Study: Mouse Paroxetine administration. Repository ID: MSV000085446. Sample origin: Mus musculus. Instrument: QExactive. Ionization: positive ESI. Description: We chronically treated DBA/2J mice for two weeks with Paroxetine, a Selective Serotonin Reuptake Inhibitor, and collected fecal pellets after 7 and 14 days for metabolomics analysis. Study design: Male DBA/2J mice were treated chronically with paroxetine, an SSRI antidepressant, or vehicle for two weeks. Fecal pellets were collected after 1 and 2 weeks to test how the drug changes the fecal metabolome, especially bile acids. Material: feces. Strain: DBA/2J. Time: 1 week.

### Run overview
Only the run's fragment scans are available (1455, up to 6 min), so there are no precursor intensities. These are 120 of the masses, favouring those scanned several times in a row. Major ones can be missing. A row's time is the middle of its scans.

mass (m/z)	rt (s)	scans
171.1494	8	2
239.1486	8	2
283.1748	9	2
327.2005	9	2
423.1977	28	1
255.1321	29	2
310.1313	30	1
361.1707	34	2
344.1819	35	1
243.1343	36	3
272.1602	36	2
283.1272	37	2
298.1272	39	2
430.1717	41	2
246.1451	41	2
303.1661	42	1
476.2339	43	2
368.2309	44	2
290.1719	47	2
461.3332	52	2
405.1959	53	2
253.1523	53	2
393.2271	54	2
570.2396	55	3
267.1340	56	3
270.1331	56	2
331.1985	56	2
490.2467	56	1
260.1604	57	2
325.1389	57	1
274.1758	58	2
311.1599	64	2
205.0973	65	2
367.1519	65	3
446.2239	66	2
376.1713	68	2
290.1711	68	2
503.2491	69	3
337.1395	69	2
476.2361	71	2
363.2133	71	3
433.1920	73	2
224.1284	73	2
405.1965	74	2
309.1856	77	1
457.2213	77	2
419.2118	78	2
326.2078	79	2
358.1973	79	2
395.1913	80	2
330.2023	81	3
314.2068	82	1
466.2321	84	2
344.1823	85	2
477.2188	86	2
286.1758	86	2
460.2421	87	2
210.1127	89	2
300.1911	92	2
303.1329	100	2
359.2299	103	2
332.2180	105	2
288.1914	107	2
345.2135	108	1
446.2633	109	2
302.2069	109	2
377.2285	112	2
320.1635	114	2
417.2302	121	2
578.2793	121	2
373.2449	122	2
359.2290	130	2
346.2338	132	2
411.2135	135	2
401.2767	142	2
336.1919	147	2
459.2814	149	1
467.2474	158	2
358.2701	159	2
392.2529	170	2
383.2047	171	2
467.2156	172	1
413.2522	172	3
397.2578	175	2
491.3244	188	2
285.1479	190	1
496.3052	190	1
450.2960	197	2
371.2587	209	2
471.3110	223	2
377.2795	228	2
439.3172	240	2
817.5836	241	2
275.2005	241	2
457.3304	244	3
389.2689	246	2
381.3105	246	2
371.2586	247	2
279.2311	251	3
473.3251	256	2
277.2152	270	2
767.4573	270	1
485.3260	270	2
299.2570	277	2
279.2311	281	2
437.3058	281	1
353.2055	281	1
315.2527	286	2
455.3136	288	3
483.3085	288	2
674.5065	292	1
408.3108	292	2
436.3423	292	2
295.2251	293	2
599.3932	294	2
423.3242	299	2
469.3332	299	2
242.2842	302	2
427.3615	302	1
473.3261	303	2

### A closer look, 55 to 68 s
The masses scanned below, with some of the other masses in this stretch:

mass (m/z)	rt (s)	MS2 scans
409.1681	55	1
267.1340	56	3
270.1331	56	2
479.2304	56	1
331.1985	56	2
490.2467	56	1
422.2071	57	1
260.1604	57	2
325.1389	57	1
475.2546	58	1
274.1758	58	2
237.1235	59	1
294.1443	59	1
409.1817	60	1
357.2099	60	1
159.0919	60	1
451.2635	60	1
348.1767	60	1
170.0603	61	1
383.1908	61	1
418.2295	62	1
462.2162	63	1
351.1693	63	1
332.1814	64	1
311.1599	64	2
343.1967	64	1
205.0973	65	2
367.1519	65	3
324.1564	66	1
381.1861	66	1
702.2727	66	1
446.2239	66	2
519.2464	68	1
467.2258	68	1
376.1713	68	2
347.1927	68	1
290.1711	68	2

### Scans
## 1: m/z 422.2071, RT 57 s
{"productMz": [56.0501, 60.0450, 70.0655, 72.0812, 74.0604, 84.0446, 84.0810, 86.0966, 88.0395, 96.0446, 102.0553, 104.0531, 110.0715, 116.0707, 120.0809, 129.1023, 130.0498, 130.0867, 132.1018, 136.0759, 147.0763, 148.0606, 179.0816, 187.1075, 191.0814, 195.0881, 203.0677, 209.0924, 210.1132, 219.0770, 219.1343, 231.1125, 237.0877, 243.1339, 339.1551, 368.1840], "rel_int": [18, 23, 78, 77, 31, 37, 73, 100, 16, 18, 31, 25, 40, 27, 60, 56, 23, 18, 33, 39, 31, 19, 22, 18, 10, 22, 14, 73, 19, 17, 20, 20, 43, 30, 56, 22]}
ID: Candidate ion formulas, none certain: C24H28N3O4+, score 0.72; C16H32N5O6S+, score 0.09. Top candidate: [M+H]+ of C24H27N3O4. If C24H28N3O4+: fragment formulas: 368.1840 C22H26NO4+, 243.1339 C11H19N2O4+, 237.0877 C11H13N2O4+, 231.1125 C13H15N2O2+, 219.1343 C9H19N2O4+, 219.0770 C11H11N2O3+, 210.1132 C11H16NO3+, 209.0924 C10H13N2O3+, 191.0814 C10H11N2O2+, 187.1075 C8H15N2O3+, 179.0816 C9H11N2O2+, 148.0606 C5H10NO4+, 147.0763 C5H11N2O3+, 136.0759 C8H10NO+, 132.1018 C6H14NO2+, 130.0867 C6H12NO2+, 130.0498 C5H8NO3+, 129.1023 C6H13N2O+, 116.0707 C5H10NO2+, 110.0715 C5H8N3+, 102.0553 C4H8NO2+, 96.0446 C5H6NO+, 88.0395 C3H6NO2+, 86.0966 C5H12N+, 84.0810 C5H10N+, 84.0446 C4H6NO+, 74.0604 C3H8NO+, 72.0812 C4H10N+, 70.0655 C4H8N+, 60.0450 C2H6NO+, 56.0501 C3H6N+.

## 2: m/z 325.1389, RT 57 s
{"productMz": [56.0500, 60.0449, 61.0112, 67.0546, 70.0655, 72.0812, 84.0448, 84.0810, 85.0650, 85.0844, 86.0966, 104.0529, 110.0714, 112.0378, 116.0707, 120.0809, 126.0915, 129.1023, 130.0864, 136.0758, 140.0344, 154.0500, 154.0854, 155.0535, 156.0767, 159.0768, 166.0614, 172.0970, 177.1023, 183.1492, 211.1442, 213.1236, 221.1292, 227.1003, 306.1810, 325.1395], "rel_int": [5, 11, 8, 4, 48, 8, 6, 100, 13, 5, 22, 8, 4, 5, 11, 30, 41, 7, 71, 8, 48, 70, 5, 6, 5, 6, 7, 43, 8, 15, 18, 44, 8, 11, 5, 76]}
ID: Candidate ion formulas, none certain: C15H21N2O6+, score 0.43. Low-mass fragments fit 140.0344 C6H6NO3+, 116.0707 C5H10NO2+, 86.0966 C5H12N+, 85.0650 C5H9O+, 84.0810 C5H10N+, 84.0448 C4H6NO+, 72.0812 C4H10N+, 70.0655 C4H8N+, 60.0449 C2H6NO+, 56.0500 C3H6N+. Possible markers: 86.0966 (leucine or isoleucine immonium), 84.0810 (lysine or pipecolate immonium), 70.0655 (proline immonium).

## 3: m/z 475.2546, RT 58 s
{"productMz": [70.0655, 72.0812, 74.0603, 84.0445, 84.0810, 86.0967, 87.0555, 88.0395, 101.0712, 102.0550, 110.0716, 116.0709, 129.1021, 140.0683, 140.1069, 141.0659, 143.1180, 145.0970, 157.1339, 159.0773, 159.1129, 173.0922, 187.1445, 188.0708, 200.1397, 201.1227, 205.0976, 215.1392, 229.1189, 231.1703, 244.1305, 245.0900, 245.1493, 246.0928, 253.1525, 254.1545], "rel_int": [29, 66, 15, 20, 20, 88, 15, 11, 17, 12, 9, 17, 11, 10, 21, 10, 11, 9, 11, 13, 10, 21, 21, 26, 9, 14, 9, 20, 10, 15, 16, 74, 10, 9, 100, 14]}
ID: Low-mass fragments fit 157.1339 C8H17N2O+, 145.0970 C6H13N2O2+, 141.0659 C6H9N2O2+, 116.0709 C5H10NO2+, 102.0550 C4H8NO2+, 101.0712 C4H9N2O+, 88.0395 C3H6NO2+, 87.0555 C3H7N2O+, 86.0967 C5H12N+, 84.0810 C5H10N+, 84.0445 C4H6NO+, 74.0603 C3H8NO+, 72.0812 C4H10N+, 70.0655 C4H8N+. Possible markers: 86.0967 (leucine or isoleucine immonium), 84.0810 (lysine or pipecolate immonium), 84.0445 (glutamate or glutamine fragment).

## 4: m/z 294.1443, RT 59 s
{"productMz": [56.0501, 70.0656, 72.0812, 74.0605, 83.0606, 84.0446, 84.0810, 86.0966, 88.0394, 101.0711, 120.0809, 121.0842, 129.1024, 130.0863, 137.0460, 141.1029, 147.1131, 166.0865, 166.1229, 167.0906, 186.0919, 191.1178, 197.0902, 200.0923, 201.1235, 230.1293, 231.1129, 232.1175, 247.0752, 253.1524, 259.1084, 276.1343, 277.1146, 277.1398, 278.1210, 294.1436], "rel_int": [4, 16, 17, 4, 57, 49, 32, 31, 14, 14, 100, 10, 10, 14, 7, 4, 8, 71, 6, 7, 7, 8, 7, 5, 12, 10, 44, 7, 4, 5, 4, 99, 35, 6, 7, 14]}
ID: [M+H]+ of C14H19N3O4; a weak lead is Gln-Phe, NC(=O)CCC(N)C(=O)NC(Cc1ccccc1)C(=O)O or something close to it. Likely class: Carboxylic acids and derivatives.
Peak assignments:
- 70.0656: C4H8N+
- 72.0812: C4H10N+
- 83.0606: C4H7N2+
- 84.0446: C4H6NO+
- 84.0810: C5H10N+
- 86.0966: C5H12N+
- 88.0394: C3H6NO2+
- 101.0711: C4H9N2O+
- 129.1024: C6H13N2O+
- 130.0863: C6H12NO2+
- 147.1131: C6H15N2O2+
- 166.0865: C9H12NO2+
- 166.1229: C10H16NO+
- 186.0919: C12H12NO+
- 191.1178: C11H15N2O+
- 200.0923: C9H14NO4+
- 201.1235: C9H17N2O3+
- 230.1293: C13H16N3O+
- 231.1129: C13H15N2O2+
- 259.1084: C14H15N2O3+
- 276.1343: C14H18N3O3+
- 294.1436: precursor

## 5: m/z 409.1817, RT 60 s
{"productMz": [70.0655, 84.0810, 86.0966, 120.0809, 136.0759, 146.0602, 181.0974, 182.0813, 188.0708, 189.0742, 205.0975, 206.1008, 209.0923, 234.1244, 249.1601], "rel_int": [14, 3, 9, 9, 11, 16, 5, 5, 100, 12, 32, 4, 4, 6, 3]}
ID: Low-mass fragments fit 86.0966 C5H12N+, 70.0655 C4H8N+.

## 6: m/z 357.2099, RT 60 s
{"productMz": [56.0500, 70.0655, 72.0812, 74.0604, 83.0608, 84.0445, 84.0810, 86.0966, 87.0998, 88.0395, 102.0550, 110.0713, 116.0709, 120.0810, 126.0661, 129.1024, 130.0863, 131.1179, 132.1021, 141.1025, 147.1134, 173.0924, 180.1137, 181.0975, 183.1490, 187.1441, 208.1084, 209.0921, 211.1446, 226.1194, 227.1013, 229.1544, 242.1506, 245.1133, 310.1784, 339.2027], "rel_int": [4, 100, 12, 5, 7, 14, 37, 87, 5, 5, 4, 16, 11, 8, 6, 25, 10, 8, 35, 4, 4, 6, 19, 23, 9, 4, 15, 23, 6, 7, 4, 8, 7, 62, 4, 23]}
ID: Low-mass fragments fit 116.0709 C5H10NO2+, 88.0395 C3H6NO2+, 86.0966 C5H12N+, 84.0810 C5H10N+, 84.0445 C4H6NO+, 83.0608 C4H7N2+, 74.0604 C3H8NO+, 72.0812 C4H10N+, 70.0655 C4H8N+. Possible markers: 86.0966 (leucine or isoleucine immonium), 84.0810 (lysine or pipecolate immonium), 70.0655 (proline immonium).

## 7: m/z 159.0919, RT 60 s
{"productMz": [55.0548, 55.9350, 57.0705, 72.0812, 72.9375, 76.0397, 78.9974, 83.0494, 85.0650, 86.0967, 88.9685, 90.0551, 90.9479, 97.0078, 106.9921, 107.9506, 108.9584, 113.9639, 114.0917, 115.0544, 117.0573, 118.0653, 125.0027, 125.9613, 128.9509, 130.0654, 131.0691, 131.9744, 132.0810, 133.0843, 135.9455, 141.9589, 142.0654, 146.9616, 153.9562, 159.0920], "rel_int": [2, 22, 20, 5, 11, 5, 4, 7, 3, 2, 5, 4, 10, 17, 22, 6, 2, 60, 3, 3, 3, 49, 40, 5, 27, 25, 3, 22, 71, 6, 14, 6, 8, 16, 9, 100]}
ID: The ion is C10H11N2+.

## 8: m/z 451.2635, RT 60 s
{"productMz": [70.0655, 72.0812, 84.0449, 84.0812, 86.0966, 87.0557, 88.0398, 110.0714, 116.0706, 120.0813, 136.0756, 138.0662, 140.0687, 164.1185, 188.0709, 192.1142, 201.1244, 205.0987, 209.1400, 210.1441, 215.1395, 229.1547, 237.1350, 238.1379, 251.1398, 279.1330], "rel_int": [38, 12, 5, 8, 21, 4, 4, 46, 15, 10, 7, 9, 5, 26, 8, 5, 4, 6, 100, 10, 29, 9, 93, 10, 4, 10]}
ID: C21H35N6O5+; most likely C21H34N6O5 as [M+H]+. No structure assigned.
Chance of each structure for C21H34N6O5 [M+H]+:
- CC(C)C(N)C(=O)NC(Cc1cnc[nH]1)C(=O)N1CCCC1C(=O)NC(C(=O)O)C(C)C (in silico), p=6%
- CC(C)C(N)C(=O)NC(Cc1cnc[nH]1)C(=O)NC(C(=O)N1CCCC1C(=O)O)C(C)C (in silico), p=4%
- other, p=90%
Peak assignments:
- 70.0655: C4H8N+
- 72.0812: C4H10N+
- 84.0449: C4H6NO+
- 84.0812: C5H10N+
- 86.0966: C5H12N+
- 110.0714: C5H8N3+
- 116.0706: C5H10NO2+
- 136.0756: C8H10NO+
- 138.0662: C6H8N3O+
- 164.1185: C9H14N3+
- 188.0709: C11H10NO2+
- 192.1142: C10H14N3O+
- 209.1400: C10H17N4O+
- 215.1395: C10H19N2O3+
- 229.1547: C11H21N2O3+
- 237.1350: C11H17N4O2+
- 279.1330: C14H19N2O4+

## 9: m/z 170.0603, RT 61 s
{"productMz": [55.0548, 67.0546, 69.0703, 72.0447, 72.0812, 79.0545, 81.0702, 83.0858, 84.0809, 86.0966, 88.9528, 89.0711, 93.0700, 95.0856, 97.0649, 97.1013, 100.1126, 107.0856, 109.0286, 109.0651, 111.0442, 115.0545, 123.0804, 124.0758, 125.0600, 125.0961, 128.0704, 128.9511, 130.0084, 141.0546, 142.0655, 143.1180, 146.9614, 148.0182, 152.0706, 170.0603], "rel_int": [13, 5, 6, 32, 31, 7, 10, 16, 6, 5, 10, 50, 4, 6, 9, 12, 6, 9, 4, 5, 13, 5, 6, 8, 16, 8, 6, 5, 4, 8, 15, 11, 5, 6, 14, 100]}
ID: Best ion formula, uncertain: C11H8NO+. This ion alone may not settle the call.

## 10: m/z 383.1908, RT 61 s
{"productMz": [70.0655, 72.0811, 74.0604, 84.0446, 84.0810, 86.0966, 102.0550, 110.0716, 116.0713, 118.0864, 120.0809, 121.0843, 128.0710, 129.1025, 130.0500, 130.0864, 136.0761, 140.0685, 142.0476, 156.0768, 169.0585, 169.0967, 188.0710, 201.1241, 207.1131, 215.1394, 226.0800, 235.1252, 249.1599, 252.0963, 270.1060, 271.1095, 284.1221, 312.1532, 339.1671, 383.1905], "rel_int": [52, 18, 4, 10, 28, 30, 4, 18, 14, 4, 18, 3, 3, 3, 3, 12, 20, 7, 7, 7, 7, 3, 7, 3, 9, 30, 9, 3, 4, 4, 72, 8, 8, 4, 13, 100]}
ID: C15H28N4NaO6+; most likely C15H28N4O6 as [M+Na]+. No structure assigned.
Peak assignments:
- 70.0655: C4H8N+
- 72.0811: C4H10N+
- 74.0604: C3H8NO+
- 84.0446: C4H6NO+
- 84.0810: C5H10N+
- 86.0966: C5H12N+
- 102.0550: C4H8NO2+
- 110.0716: C5H8N3+
- 116.0713: C5H10NO2+
- 118.0864: C5H12NO2+
- 128.0710: C6H10NO2+
- 130.0500: C5H8NO3+
- 130.0864: C6H12NO2+
- 136.0761: C8H10NO+
- 140.0685: C5H11NNaO2+
- 142.0476: C4H9NNaO3+
- 156.0768: C6H10N3O2+
- 169.0585: C5H10N2NaO3+
- 169.0967: C8H13N2O2+
- 188.0710: C11H10NO2+
- 207.1131: C11H15N2O2+
- 226.0800: C7H13N3NaO4+
- 249.1599: C14H21N2O2+
- 252.0963: C9H15N3NaO4+
- 270.1060: C9H17N3NaO5+
- 284.1221: C10H19N3NaO5+
- 312.1532: C12H23N3NaO5+
- 383.1905: precursor

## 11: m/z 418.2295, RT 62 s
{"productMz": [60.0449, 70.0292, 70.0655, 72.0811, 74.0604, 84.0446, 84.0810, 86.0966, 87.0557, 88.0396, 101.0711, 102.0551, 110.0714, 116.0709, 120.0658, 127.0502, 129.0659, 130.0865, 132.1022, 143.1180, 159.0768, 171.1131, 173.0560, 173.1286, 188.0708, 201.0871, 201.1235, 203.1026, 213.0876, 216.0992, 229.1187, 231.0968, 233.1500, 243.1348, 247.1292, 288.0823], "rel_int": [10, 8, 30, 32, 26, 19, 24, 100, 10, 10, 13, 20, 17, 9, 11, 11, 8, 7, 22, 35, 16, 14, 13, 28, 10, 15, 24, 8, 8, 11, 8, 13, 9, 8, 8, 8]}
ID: Best ion formula, uncertain: C17H32N5O7+.
Peak assignments:
- 60.0449: C2H6NO+
- 70.0292: C3H4NO+
- 70.0655: C4H8N+
- 72.0811: C4H10N+
- 74.0604: C3H8NO+
- 84.0446: C4H6NO+
- 84.0810: C5H10N+
- 86.0966: C5H12N+
- 87.0557: C3H7N2O+
- 88.0396: C3H6NO2+
- 101.0711: C4H9N2O+
- 102.0551: C4H8NO2+
- 110.0714: C5H8N3+
- 116.0709: C5H10NO2+
- 127.0502: C5H7N2O2+
- 129.0659: C5H9N2O2+
- 130.0865: C6H12NO2+
- 132.1022: C6H14NO2+
- 143.1180: C7H15N2O+
- 159.0768: C6H11N2O3+
- 171.1131: C8H15N2O2+
- 173.0560: C6H9N2O4+
- 173.1286: C8H17N2O2+
- 188.0708: C11H10NO2+
- 201.0871: C8H13N2O4+
- 201.1235: C9H17N2O3+
- 203.1026: C8H15N2O4+
- 213.0876: C9H13N2O4+
- 229.1187: C10H17N2O4+
- 231.0968: C9H15N2O5+
- 233.1500: C10H21N2O4+
- 243.1348: C11H19N2O4+
- 247.1292: C10H19N2O5+
- 288.0823: C10H14N3O7+

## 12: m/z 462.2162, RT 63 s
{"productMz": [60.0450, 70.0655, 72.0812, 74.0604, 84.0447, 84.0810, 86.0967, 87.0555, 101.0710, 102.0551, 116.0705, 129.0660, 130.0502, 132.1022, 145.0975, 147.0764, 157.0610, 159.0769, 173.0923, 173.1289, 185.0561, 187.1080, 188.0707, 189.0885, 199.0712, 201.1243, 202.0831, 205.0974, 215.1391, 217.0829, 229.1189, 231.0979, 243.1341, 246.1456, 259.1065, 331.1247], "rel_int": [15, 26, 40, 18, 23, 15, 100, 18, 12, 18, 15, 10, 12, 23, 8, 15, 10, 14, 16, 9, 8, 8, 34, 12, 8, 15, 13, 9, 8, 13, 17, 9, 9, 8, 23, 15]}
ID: Low-mass fragments fit 147.0764 C5H11N2O3+, 132.1022 C6H14NO2+, 130.0502 C5H8NO3+, 129.0660 C5H9N2O2+, 116.0705 C5H10NO2+, 102.0551 C4H8NO2+, 101.0710 C4H9N2O+, 87.0555 C3H7N2O+, 86.0967 C5H12N+, 84.0810 C5H10N+, 84.0447 C4H6NO+, 74.0604 C3H8NO+, 72.0812 C4H10N+, 70.0655 C4H8N+, 60.0450 C2H6NO+. Possible markers: 86.0967 (leucine or isoleucine immonium), 84.0810 (lysine or pipecolate immonium), 84.0447 (glutamate or glutamine fragment).

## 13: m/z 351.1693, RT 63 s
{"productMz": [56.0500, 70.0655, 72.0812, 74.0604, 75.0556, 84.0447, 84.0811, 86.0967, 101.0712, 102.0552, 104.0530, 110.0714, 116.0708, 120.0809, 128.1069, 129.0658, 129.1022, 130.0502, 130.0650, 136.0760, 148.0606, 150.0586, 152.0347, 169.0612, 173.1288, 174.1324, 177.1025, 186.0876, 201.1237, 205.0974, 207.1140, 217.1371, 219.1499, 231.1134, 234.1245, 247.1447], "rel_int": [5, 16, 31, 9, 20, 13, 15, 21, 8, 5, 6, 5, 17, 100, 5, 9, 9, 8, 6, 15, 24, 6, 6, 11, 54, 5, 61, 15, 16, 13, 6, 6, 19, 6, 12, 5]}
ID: Low-mass fragments fit 136.0760 C8H10NO+, 130.0650 C9H8N+, 130.0502 C5H8NO3+, 129.0658 C5H9N2O2+, 116.0708 C5H10NO2+, 102.0552 C4H8NO2+, 101.0712 C4H9N2O+, 86.0967 C5H12N+, 84.0811 C5H10N+, 84.0447 C4H6NO+, 75.0556 C2H7N2O+, 74.0604 C3H8NO+, 72.0812 C4H10N+, 70.0655 C4H8N+, 56.0500 C3H6N+. Possible markers: 86.0967 (leucine or isoleucine immonium), 84.0811 (lysine or pipecolate immonium), 70.0655 (proline immonium).

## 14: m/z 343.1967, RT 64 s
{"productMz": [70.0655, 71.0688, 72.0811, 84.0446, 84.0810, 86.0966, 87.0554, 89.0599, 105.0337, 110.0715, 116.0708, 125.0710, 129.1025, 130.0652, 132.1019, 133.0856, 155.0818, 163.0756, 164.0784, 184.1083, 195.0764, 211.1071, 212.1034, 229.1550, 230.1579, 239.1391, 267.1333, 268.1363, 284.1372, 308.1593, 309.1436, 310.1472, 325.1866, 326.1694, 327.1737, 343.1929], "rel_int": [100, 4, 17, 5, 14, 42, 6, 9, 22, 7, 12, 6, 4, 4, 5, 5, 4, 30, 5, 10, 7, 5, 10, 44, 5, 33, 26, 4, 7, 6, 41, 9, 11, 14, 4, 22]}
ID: [M+H]+ of C15H26N4O5; a weak lead is Asn-Pro-Ile, CCC(C)C(NC(=O)C1CCCN1C(=O)C(N)CC(N)=O)C(=O)O or something close to it.
Chance of each structure for C15H26N4O5 [M+H]+:
- Asn-Pro-Ile, CCC(C)C(NC(=O)C1CCCN1C(=O)C(N)CC(N)=O)C(=O)O, p=14%
- Asn-Pro-Leu, CC(C)CC(NC(=O)C1CCCN1C(=O)C(N)CC(N)=O)C(=O)O, p=8%
- other, p=78%
Peak assignments:
- 70.0655: C4H8N+
- 72.0811: C4H10N+
- 84.0446: C4H6NO+
- 84.0810: C5H10N+
- 86.0966: C5H12N+
- 87.0554: C3H7N2O+
- 89.0599: C4H9O2+
- 105.0337: C7H5O+
- 110.0715: C5H8N3+
- 116.0708: C5H10NO2+
- 125.0710: C6H9N2O+
- 129.1025: C6H13N2O+
- 130.0652: C9H8N+
- 132.1019: C6H14NO2+
- 133.0856: C6H13O3+
- 155.0818: C7H11N2O2+
- 163.0756: C10H11O2+
- 184.1083: C8H14N3O2+
- 195.0764: C9H11N2O3+
- 211.1071: C10H15N2O3+
- 212.1034: C9H14N3O3+
- 229.1550: C11H21N2O3+
- 239.1391: C12H19N2O3+
- 267.1333: C13H19N2O4+
- 308.1593: C15H22N3O4+
- 325.1866: C15H25N4O4+
- 326.1694: C15H24N3O5+

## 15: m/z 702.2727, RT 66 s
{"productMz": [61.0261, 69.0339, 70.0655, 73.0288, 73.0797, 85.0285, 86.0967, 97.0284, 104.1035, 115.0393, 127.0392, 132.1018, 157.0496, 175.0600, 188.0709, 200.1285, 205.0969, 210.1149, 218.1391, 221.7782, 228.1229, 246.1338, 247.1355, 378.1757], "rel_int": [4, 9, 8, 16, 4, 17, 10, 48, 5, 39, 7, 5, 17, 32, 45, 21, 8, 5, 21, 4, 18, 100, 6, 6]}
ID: Low-mass fragments fit 127.0392 C6H7O3+, 115.0393 C5H7O3+, 86.0967 C5H12N+, 85.0285 C4H5O2+, 73.0288 C3H5O2+, 70.0655 C4H8N+, 69.0339 C4H5O+.

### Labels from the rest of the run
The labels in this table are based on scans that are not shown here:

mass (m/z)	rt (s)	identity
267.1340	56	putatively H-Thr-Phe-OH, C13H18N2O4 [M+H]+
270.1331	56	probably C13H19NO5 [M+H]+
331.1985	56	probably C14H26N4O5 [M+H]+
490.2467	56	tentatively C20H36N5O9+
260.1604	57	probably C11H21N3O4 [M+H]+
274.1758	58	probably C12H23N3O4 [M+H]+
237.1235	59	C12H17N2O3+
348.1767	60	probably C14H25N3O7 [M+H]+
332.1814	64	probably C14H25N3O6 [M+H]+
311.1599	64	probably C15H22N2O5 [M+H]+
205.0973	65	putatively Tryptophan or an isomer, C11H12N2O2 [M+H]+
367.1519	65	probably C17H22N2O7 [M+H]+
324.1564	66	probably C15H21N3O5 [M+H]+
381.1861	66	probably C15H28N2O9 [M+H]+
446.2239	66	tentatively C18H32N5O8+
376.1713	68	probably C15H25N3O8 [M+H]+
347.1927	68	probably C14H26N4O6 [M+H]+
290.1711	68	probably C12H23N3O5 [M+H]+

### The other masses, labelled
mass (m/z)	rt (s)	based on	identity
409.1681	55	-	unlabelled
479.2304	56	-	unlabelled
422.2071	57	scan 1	unlabelled
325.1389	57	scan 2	unlabelled
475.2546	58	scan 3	unlabelled
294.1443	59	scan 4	tentatively Gln-Phe or an isomer, C14H19N3O4 [M+H]+
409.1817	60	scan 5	unlabelled
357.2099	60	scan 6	unlabelled
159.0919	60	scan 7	probably C10H11N2+
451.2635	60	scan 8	probably C21H34N6O5 [M+H]+
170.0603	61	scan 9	tentatively C11H8NO+
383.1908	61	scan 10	probably C15H28N4O6 [M+Na]+
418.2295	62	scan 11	tentatively C17H32N5O7+
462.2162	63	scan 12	unlabelled
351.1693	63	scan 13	unlabelled
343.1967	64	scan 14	tentatively Asn-Pro-Ile or an isomer, C15H26N4O5 [M+H]+
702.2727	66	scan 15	unlabelled
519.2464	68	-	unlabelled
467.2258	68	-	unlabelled